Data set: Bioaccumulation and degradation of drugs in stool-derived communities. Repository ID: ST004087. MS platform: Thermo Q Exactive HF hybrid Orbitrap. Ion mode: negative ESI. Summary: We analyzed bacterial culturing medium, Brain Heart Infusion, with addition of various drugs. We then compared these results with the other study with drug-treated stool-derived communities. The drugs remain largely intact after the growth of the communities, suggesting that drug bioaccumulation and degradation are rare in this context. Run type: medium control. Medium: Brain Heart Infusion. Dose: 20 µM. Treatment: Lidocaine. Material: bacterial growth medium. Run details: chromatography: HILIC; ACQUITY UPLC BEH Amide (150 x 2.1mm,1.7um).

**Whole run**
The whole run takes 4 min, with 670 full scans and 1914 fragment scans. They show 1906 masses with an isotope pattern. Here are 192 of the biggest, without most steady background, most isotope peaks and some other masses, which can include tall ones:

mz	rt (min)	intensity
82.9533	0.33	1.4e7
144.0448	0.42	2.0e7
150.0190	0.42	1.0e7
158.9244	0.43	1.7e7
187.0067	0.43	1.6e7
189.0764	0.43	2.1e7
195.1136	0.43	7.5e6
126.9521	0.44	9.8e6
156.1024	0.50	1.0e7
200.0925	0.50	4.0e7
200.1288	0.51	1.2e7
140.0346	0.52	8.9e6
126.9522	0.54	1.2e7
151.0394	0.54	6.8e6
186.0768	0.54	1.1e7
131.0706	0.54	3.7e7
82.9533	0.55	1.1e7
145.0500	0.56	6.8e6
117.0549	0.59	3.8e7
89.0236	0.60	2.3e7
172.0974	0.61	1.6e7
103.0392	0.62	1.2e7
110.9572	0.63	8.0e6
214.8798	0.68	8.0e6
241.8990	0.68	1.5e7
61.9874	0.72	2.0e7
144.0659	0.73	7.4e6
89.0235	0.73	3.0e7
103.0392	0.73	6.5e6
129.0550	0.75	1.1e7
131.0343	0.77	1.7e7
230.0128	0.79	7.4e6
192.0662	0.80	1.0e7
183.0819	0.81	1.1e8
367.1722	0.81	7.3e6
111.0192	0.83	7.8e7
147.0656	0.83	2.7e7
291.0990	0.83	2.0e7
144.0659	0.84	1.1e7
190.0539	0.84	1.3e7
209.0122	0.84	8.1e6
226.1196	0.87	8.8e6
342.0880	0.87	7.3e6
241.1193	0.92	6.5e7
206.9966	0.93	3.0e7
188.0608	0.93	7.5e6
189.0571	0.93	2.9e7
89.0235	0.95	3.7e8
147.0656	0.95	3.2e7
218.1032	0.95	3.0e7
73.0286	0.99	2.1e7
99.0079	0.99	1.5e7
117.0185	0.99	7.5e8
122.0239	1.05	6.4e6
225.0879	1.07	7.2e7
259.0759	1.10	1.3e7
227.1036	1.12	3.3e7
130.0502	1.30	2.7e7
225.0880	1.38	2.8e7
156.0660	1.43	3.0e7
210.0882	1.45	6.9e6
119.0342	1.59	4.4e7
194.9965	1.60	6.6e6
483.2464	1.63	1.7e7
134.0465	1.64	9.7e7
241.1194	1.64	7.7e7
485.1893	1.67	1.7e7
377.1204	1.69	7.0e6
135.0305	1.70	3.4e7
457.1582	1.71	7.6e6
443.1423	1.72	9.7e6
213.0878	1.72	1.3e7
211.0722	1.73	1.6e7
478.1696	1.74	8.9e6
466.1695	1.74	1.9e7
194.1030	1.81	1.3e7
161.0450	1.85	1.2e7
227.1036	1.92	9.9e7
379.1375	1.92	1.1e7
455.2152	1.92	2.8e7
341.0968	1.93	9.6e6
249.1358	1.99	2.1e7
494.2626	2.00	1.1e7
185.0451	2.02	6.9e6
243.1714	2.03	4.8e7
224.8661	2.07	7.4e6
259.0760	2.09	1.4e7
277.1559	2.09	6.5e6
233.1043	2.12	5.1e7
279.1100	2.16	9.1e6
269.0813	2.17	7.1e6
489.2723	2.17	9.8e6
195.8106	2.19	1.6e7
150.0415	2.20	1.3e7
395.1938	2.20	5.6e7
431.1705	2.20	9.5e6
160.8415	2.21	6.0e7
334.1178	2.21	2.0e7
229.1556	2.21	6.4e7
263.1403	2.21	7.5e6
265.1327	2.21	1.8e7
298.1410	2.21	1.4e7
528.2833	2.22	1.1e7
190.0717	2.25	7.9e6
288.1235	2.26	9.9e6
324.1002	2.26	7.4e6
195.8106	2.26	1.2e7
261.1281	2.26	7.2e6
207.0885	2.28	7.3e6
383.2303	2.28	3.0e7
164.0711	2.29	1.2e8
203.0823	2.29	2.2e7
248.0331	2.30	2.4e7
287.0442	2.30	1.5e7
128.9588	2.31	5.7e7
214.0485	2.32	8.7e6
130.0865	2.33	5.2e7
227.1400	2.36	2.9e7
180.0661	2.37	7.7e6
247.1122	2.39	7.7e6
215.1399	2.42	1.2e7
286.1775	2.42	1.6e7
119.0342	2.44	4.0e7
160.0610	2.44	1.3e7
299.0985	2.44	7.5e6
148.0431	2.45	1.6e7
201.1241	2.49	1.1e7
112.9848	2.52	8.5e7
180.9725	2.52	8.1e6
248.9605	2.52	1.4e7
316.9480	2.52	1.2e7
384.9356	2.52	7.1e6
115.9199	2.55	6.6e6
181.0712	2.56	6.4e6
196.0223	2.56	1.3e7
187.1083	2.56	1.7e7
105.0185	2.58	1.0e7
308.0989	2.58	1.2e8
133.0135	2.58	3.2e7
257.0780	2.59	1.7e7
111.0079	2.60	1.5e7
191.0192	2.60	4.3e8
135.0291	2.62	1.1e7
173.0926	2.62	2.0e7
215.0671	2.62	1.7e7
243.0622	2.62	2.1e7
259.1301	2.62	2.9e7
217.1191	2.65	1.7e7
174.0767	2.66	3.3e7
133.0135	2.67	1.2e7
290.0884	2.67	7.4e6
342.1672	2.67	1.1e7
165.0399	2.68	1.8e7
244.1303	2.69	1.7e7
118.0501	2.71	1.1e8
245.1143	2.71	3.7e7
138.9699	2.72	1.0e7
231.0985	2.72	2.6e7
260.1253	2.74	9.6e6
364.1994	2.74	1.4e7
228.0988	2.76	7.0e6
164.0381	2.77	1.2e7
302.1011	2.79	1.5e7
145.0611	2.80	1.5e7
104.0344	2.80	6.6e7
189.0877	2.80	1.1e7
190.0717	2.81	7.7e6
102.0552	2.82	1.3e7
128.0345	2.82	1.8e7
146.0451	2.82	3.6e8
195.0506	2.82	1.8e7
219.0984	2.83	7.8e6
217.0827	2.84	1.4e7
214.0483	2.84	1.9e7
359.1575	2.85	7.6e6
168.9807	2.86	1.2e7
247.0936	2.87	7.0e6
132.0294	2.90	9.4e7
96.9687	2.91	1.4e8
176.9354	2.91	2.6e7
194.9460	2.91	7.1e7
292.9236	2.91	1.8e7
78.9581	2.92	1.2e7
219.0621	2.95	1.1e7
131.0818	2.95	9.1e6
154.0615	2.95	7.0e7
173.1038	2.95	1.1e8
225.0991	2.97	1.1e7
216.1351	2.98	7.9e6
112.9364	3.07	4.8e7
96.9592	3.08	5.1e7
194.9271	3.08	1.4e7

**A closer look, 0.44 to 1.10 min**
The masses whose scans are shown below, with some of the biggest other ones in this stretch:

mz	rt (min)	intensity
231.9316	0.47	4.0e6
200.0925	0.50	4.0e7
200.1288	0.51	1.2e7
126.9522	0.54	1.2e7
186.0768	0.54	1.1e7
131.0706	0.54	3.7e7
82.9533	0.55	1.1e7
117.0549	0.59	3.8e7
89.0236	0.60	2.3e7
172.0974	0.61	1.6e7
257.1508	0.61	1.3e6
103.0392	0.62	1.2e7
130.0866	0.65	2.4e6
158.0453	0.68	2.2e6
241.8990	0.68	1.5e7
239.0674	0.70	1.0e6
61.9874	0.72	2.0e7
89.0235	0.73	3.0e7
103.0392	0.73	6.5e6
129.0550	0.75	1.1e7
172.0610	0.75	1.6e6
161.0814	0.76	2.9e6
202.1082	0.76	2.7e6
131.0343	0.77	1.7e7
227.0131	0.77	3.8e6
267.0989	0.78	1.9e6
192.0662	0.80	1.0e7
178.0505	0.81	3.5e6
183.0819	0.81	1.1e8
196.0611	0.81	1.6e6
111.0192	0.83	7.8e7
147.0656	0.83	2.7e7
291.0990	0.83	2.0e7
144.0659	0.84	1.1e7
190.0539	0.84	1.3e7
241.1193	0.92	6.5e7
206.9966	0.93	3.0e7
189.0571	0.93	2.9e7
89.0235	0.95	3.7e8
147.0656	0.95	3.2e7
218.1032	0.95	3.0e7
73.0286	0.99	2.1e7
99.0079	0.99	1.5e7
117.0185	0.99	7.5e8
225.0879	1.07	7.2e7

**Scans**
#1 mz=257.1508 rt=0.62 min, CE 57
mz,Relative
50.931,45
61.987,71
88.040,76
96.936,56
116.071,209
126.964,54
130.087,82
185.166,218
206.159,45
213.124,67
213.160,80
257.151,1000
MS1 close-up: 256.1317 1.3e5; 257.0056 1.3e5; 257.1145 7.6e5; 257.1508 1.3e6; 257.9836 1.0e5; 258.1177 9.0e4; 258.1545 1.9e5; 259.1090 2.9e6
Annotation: Ion formula C12H21N2O4-; adduct and structure open. Likely class: Carboxylic acids and derivatives.

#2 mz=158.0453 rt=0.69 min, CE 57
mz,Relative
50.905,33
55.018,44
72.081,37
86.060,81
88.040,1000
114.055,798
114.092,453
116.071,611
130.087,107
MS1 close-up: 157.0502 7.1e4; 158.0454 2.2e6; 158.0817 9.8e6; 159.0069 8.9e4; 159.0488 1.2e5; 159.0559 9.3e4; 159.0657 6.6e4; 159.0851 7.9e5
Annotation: Likely formula C6H9NO4 ([M-H]-, ion C6H8NO4-).
Possible structures for C6H9NO4 [M-H]- (probability): 0.33 2-(2-oxopropanoylamino)propanoic acid, CC(=O)C(=O)NC(C)C(=O)O; 0.67 not listed

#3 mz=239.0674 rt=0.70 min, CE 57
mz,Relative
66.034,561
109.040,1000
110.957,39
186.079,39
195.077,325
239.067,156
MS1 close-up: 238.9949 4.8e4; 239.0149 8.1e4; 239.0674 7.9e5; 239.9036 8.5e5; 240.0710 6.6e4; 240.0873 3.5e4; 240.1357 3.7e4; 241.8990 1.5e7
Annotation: Likely formula C10H12N2O5 ([M-H]-, ion C10H11N2O5-).
Possible structures for C10H12N2O5 [M-H]- (probability): 0.18 2-(1H-pyrrole-2-carbonylamino)pentanedioic acid, O=C(O)CCC(NC(=O)c1ccc[nH]1)C(=O)O; 0.82 not listed

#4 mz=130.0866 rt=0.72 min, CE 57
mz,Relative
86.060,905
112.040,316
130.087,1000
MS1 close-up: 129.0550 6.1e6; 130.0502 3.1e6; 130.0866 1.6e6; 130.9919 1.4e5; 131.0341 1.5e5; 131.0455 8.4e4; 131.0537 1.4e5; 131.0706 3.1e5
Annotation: Likely formula C6H13NO2 ([M-H]-, ion C6H12NO2-).
Possible structures for C6H13NO2 [M-H]- (probability): 0.06 Leucine, CC(C)CC(N)C(=O)O; 0.04 Isoleucine, CCC(C)C(N)C(=O)O; 0.90 not listed

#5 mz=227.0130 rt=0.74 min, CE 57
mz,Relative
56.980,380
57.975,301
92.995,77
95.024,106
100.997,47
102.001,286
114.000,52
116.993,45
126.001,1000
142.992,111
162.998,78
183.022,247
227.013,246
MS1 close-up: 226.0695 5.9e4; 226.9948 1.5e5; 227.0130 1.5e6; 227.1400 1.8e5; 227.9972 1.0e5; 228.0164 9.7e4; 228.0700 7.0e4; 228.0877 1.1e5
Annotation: Likely formula C8H8N2O4S ([M-H]-, ion C8H7N2O4S-).

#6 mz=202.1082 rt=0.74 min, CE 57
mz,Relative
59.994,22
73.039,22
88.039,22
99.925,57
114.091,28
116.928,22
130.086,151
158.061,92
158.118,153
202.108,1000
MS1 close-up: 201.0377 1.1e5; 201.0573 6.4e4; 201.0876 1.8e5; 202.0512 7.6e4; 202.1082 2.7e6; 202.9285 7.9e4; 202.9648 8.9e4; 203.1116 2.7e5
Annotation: Likely formula C9H17NO4 ([M-H]-, ion C9H16NO4-). Likely class: Carboxylic acids and derivatives.

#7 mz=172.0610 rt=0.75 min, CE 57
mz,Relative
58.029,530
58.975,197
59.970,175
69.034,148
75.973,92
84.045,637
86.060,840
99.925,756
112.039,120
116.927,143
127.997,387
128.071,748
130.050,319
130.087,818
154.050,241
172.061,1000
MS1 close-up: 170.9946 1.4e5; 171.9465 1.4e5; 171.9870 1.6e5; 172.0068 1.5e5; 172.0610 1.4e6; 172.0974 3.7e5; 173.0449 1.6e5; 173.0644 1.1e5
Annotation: Ion formula C7H10NO4-; adduct and structure open.

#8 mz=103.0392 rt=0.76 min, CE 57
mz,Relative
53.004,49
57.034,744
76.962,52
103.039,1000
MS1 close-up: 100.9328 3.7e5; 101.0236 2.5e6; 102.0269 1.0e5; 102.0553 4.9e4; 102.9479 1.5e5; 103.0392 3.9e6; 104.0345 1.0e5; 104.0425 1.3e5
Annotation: Ion formula C4H7O3-; adduct and structure open.

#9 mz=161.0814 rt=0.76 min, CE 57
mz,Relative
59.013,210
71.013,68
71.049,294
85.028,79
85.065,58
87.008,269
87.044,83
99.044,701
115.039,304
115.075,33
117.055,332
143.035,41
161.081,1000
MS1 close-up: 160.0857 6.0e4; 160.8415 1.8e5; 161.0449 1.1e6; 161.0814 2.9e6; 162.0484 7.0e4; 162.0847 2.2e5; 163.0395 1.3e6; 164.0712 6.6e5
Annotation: Ion formula C7H13O4-; adduct and structure open.

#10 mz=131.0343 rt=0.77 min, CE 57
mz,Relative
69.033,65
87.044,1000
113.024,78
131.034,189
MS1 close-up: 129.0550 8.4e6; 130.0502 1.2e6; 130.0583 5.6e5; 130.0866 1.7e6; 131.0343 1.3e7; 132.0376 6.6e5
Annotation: Ion formula C5H7O4-; adduct and structure open.

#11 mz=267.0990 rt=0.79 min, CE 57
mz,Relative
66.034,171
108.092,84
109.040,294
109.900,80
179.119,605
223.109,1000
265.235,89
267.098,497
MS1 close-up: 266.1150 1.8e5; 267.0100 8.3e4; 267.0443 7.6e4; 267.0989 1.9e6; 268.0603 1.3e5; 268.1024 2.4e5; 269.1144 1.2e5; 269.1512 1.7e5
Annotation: Ion formula C12H15N2O5-; adduct and structure open.

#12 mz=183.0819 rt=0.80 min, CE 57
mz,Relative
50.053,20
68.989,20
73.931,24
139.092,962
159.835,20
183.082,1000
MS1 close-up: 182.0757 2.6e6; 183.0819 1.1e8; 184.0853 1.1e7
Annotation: Formula only (level 4): ion C10H12FO2-; adduct uncertain.

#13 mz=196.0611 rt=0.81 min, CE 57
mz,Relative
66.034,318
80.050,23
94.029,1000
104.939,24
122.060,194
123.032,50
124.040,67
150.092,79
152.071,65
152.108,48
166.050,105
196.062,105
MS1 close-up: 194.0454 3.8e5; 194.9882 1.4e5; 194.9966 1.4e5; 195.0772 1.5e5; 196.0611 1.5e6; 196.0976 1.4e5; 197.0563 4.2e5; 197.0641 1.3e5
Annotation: Likely formula C9H11NO4 ([M-H]-, ion C9H10NO4-).
Possible structures for C9H11NO4 [M-H]- (probability): 0.06 alapyridaine, CC(C(=O)[O-])[n+]1cc(O)ccc1CO; 0.03 2-[2-formyl-5-(hydroxymethyl)pyrrol-1-yl]propanoic acid, CC(C(=O)O)n1c(C=O)ccc1CO (in silico); 0.03 CCn1cc(C(=O)O)c(=O)cc1CO (in silico); 0.88 not listed

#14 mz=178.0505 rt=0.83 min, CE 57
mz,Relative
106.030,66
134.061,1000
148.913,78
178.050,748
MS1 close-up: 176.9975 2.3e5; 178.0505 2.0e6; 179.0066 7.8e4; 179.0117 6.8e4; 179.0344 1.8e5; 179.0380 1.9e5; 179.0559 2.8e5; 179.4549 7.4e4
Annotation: Likely formula C9H9NO3 ([M-H]-, ion C9H8NO3-).
Possible structures for C9H9NO3 [M-H]- (probability): 0.36 4-Acetamidobenzoic acid, CC(=O)Nc1ccc(C(=O)O)cc1; 0.06 Hippuric acid, O=C(O)CNC(=O)c1ccccc1; 0.58 not listed

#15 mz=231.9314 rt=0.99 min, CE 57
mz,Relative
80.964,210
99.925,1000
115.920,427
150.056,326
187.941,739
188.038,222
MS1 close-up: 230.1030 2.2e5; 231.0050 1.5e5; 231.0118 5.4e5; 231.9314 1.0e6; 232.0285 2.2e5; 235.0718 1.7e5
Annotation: Likely inorganic or metal-containing ion.

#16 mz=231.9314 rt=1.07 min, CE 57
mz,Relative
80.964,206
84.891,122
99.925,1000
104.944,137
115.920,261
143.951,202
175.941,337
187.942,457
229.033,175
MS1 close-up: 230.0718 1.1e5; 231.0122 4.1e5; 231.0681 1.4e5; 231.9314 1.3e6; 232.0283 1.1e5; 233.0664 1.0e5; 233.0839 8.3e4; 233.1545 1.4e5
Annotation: Likely inorganic or metal-containing ion.

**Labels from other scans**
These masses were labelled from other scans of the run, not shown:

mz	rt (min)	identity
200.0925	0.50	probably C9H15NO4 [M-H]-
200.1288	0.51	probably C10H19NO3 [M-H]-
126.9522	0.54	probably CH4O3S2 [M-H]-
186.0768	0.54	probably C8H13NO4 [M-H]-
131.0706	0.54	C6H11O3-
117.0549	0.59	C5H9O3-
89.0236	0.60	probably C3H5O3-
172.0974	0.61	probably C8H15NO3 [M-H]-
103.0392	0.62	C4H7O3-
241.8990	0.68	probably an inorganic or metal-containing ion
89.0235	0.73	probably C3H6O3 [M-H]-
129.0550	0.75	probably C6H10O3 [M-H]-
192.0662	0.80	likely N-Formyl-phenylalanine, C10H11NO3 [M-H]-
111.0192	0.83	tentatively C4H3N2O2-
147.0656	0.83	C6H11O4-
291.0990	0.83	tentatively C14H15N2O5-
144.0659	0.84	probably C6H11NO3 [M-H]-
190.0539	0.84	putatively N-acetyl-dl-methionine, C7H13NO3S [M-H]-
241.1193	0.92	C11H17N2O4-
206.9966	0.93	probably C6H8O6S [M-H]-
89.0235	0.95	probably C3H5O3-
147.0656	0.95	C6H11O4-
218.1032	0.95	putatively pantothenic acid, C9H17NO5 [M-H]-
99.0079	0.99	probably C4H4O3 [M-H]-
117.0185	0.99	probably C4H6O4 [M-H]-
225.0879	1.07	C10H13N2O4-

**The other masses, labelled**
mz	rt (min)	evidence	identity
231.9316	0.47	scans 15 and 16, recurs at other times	probably an inorganic or metal-containing ion (perhaps background, or a peak's tail)
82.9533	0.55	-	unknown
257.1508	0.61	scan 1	C12H21N2O4-
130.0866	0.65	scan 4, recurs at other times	probably C6H13NO2 [M-H]- (perhaps background, or a peak's tail)
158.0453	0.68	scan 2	probably C6H9NO4 [M-H]-
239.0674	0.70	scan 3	probably C10H12N2O5 [M-H]-
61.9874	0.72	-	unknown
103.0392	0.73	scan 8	C4H7O3-
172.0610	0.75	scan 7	C7H10NO4-
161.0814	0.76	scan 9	C7H13O4-
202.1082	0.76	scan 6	probably C9H17NO4 [M-H]-
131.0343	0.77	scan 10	C5H7O4-
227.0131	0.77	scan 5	probably C8H8N2O4S [M-H]-
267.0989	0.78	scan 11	C12H15N2O5-
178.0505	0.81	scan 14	probably C9H9NO3 [M-H]-
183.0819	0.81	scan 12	C10H12FO2-
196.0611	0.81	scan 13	probably C9H11NO4 [M-H]-
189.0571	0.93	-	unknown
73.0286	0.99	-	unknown